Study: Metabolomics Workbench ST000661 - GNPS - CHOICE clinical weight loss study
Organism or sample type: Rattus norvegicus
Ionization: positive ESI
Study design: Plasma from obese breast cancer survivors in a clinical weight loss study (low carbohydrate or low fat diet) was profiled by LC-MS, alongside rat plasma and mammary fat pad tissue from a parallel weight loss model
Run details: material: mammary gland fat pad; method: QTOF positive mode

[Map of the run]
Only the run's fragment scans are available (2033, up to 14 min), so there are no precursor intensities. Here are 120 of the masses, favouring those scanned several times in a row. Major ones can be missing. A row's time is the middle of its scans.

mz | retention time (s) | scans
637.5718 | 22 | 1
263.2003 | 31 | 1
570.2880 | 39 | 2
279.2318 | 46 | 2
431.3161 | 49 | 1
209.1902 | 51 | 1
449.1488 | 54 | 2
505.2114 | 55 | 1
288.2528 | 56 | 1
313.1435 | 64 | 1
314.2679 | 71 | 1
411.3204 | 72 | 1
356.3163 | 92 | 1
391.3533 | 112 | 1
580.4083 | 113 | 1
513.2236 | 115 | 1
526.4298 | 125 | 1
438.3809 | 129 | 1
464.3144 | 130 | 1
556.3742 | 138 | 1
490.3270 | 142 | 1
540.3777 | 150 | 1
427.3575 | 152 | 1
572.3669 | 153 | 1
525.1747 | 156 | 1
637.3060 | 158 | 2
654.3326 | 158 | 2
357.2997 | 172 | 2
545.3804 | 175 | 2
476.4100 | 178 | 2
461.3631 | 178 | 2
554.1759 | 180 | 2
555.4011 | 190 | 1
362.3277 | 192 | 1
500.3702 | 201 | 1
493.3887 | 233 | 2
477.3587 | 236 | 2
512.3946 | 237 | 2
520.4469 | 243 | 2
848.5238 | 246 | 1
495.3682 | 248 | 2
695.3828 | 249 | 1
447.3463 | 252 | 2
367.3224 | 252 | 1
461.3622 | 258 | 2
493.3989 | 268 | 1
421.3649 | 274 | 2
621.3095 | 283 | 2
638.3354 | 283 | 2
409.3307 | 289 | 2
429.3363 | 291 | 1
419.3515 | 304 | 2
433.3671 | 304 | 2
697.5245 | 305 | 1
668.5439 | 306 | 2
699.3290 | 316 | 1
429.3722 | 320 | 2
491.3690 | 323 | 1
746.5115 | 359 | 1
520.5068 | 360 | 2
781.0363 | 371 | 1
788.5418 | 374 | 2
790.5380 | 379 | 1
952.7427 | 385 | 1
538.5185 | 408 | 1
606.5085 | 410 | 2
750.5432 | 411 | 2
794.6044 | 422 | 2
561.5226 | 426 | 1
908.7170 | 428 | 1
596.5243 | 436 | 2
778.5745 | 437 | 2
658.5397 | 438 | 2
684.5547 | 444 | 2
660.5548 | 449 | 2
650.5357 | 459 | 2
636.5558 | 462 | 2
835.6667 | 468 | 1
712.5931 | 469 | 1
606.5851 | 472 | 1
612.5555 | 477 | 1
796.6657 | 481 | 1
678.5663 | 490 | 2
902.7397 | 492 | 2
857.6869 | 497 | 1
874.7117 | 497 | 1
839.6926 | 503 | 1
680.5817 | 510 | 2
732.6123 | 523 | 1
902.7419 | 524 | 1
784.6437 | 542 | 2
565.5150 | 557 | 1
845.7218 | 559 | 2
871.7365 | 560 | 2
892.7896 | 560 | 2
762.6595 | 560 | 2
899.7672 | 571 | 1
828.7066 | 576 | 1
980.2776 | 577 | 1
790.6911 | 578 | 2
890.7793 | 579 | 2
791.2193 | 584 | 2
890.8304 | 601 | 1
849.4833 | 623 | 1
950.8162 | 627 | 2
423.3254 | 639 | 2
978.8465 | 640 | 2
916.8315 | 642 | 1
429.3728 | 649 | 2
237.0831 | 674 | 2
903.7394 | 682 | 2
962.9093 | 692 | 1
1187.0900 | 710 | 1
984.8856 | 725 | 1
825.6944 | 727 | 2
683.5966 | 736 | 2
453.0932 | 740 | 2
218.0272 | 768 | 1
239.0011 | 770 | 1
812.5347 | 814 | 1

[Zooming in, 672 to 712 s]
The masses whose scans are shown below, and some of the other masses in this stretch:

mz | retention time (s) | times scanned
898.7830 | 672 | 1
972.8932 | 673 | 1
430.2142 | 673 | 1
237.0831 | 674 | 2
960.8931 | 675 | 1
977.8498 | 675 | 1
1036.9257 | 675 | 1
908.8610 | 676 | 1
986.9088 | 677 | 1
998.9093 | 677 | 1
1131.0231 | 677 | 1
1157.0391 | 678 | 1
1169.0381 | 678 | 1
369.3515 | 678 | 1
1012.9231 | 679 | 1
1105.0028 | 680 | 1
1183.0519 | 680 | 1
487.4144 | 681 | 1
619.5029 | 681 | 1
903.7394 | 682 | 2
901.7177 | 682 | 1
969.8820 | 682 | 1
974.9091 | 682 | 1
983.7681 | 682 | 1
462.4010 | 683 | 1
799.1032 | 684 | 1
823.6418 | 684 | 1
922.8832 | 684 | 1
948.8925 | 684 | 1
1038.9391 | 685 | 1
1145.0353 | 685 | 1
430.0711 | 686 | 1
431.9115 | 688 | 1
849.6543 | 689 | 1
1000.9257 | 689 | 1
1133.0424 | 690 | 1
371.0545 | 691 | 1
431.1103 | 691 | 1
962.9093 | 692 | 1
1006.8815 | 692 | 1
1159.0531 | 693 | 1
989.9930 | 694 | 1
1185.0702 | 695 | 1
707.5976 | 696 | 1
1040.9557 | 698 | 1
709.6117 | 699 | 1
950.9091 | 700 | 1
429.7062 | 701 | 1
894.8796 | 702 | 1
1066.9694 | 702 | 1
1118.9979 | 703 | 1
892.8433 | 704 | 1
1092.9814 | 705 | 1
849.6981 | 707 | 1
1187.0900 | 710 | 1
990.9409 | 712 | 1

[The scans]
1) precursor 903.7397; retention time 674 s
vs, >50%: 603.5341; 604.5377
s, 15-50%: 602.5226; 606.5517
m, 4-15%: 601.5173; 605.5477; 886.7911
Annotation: Composition C57H100NaO6+; not identified further. This ion alone may not settle the call.

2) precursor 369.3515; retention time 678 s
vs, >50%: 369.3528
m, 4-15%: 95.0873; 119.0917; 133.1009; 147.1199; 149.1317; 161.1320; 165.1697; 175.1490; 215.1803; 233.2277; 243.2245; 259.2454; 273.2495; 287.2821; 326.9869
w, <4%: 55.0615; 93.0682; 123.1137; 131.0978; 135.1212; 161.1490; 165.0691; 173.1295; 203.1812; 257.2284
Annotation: Best ion formula, uncertain: C27H45+.

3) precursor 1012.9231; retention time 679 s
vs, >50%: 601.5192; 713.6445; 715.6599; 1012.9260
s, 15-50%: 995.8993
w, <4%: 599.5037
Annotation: [M+NH4]+ of TG 62:4, C65H118O6 (rule-based lipid annotation). Sum composition; the individual chains are not resolved.

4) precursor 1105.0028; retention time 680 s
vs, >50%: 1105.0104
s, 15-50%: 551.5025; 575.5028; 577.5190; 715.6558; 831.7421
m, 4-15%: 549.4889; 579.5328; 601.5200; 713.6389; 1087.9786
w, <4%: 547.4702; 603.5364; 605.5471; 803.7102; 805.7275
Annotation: Composition C69H134NO8+; not identified further.

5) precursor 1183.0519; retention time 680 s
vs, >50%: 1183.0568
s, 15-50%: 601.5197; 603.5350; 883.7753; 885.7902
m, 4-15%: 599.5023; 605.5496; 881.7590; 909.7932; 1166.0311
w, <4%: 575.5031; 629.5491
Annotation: C75H140NO8+; most likely C75H136O8 as [M+NH4]+. No structure assigned.

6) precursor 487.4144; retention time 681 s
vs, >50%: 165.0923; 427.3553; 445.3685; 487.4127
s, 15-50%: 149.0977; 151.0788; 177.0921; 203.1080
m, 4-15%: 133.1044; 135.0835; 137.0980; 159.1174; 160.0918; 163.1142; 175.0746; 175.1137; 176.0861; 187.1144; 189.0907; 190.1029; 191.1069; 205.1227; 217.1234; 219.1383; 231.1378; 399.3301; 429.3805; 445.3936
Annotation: Best ion formula, uncertain: C32H55O3+.
Ranked candidates for C32H54O3 [M+H]+: C=CCOCc1c(O)c(C)c(C)c2c1CCC(C)(CCCC(C)CCCC(C)CCCC(C)C)O2 (21%) | Cc1c(C)c2c(c(C)c1OCC1CO1)CCC(C)(CCCC(C)CCCC(C)CCCC(C)C)O2 (19%) | Cc1c(C)c2c(c(C)c1O)CC(CC1CO1)C(C)(CCCC(C)CCCC(C)CCCC(C)C)O2 (8%) | Cc1c(C)c2c(c(C)c1O)CC(OC1CC1)C(C)(CCCC(C)CCCC(C)CCCC(C)C)O2 (6%) | something else (46%)

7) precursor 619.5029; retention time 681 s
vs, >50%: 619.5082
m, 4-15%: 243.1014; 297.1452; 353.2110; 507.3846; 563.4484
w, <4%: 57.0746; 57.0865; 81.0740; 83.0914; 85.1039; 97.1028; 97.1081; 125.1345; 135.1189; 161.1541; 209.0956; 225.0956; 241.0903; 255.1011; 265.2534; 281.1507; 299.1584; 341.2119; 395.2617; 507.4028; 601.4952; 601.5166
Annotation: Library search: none. Formula candidates: C35H72O6P+, score 0.81. Top candidate: [M+H]+ of C35H71O6P. Precursor loses H2O to 601.4952. By mass alone: 161.1541 C9H21O2+.

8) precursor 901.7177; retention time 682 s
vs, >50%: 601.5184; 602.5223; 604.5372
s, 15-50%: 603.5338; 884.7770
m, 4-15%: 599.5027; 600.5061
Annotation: Best ion formula, uncertain: C57H98NaO6+. This ion alone may not settle the call.

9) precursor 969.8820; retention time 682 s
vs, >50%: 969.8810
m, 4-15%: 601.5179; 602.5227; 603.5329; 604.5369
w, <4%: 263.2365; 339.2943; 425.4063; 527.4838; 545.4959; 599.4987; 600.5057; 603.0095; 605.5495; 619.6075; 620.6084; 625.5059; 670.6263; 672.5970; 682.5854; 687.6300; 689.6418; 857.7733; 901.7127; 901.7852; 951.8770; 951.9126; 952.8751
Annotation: C63H117O6+; most likely C63H116O6 as [M+H]+. No structure assigned.

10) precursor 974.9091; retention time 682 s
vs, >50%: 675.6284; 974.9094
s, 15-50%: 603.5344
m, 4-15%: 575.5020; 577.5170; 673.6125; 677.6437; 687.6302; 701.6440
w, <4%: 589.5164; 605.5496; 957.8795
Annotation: [M+NH4]+ of TG 59:2, C62H116O6 (rule-based lipid annotation).

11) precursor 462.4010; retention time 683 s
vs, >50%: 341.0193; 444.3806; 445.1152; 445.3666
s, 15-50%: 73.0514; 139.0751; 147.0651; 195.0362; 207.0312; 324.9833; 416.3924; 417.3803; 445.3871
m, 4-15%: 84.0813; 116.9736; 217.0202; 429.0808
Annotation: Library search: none. Formula: undetermined. Precursor loses CH3NO to 417.3803. By mass alone: 84.0813 C5H10N+.

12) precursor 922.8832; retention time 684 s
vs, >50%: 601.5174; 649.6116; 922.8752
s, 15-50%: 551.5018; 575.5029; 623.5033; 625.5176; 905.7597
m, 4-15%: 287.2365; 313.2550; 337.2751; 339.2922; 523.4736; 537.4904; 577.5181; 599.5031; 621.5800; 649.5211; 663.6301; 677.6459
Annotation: [M+NH4]+ of TG 55:0, C58H112O6 (rule-based lipid annotation).

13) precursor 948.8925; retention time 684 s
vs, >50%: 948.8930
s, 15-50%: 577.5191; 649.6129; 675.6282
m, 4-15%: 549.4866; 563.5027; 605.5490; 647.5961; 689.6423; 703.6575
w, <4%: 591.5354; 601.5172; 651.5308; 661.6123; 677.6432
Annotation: Lipid: TG 57:1 (C60H114O6, [M+NH4]+).

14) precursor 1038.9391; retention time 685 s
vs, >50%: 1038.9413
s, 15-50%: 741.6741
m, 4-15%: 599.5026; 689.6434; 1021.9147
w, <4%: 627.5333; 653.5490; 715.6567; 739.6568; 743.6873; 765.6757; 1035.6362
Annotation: C67H124NO6+; most likely C67H120O6 as [M+NH4]+. No structure assigned.

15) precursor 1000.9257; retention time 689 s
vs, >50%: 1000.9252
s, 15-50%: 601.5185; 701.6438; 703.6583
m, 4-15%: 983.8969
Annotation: Level 3: TG 61:3 | C64H118O6 | [M+NH4]+. Sum composition; the individual chains are not resolved.

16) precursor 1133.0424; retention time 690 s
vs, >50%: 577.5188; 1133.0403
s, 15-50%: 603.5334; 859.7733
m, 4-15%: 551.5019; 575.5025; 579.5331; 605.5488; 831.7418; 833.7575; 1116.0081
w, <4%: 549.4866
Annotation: Composition C71H138NO8+; not identified further.

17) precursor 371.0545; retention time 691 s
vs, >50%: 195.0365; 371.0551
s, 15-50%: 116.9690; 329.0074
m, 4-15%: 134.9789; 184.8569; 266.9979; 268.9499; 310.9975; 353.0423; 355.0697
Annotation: Likely metal adduct ion.

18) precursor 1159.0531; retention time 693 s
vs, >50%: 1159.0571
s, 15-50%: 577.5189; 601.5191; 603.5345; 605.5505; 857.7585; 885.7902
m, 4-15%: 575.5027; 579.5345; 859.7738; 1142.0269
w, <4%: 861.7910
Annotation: Composition C73H140NO8+; not identified further.

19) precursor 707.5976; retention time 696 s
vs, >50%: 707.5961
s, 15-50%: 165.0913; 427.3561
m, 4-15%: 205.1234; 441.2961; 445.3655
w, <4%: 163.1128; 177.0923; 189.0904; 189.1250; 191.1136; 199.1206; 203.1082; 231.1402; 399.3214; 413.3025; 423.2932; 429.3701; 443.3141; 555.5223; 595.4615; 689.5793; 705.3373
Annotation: Best ion formula, uncertain: C47H79O4+.

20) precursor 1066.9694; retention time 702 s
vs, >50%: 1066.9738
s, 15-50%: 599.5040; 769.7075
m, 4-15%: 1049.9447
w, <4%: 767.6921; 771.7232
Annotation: Best ion formula, uncertain: C69H128NO6+.

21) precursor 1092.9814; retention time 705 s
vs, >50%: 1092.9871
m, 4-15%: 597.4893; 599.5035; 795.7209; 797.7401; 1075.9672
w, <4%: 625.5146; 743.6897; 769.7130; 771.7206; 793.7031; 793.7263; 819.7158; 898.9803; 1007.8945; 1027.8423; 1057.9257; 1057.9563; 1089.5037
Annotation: Best ion formula, uncertain: C71H130NO6+.

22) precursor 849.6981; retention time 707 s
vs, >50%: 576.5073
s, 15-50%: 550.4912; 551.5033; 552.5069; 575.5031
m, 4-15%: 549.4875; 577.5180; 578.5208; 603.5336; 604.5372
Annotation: Best ion formula, uncertain: C53H94NaO6+.

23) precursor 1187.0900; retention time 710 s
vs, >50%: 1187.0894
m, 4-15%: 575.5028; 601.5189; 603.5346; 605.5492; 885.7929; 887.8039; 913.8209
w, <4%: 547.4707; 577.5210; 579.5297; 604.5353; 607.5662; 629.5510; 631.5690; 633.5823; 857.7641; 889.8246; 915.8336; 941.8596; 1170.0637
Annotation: Best ion formula, uncertain: C75H144NO8+.

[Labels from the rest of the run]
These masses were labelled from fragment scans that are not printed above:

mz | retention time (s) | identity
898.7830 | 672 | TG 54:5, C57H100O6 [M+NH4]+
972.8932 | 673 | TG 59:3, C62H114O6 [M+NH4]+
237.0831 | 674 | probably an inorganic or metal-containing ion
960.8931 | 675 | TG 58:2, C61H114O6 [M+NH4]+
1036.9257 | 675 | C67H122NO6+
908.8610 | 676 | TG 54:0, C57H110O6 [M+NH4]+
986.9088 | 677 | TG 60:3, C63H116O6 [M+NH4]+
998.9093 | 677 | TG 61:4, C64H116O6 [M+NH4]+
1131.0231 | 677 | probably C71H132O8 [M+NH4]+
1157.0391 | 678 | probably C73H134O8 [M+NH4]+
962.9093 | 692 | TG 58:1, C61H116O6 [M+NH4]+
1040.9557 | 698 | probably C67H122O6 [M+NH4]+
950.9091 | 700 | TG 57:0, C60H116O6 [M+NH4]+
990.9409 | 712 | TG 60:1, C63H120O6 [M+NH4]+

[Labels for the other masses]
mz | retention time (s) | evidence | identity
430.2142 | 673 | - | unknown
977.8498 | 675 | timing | probably [M+Na]+ of the molecule that gives 972.8932 (TG 59:3)
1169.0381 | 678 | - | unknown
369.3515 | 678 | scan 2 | tentatively C27H45+
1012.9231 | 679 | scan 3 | TG 62:4, C65H118O6 [M+NH4]+
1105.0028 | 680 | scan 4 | probably C69H134NO8+
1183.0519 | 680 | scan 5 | probably C75H136O8 [M+NH4]+
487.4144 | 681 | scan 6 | tentatively C32H55O3+
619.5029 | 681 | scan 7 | unknown
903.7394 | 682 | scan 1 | probably C57H100NaO6+
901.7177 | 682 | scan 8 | tentatively C57H98NaO6+
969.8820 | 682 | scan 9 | probably C63H116O6 [M+H]+
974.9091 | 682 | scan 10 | TG 59:2, C62H116O6 [M+NH4]+
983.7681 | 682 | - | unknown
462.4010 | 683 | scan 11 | unknown
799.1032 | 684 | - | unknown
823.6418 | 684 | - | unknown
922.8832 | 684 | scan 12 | TG 55:0, C58H112O6 [M+NH4]+
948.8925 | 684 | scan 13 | TG 57:1, C60H114O6 [M+NH4]+
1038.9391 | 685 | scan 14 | probably C67H120O6 [M+NH4]+
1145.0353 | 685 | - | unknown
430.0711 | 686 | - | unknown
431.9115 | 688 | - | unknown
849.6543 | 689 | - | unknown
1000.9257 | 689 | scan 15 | TG 61:3, C64H118O6 [M+NH4]+
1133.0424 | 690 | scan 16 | probably C71H138NO8+
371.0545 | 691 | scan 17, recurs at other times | probably a metal adduct ion (perhaps background, or a peak's tail)
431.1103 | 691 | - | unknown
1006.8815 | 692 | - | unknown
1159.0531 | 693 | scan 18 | probably C73H140NO8+
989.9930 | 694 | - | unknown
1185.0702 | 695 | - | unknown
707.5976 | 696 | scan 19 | tentatively C47H79O4+
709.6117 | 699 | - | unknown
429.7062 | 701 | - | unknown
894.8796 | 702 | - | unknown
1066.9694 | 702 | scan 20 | tentatively C69H128NO6+
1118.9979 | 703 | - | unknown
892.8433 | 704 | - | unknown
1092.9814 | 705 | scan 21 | tentatively C71H130NO6+
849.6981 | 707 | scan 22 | tentatively C53H94NaO6+
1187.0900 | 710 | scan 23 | tentatively C75H144NO8+

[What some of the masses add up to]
- At 673 s, 2 masses probably come from one molecule, TG 59:3 (C62H114O6): 972.8932 [M+NH4]+ and 977.8498 [M+Na]+.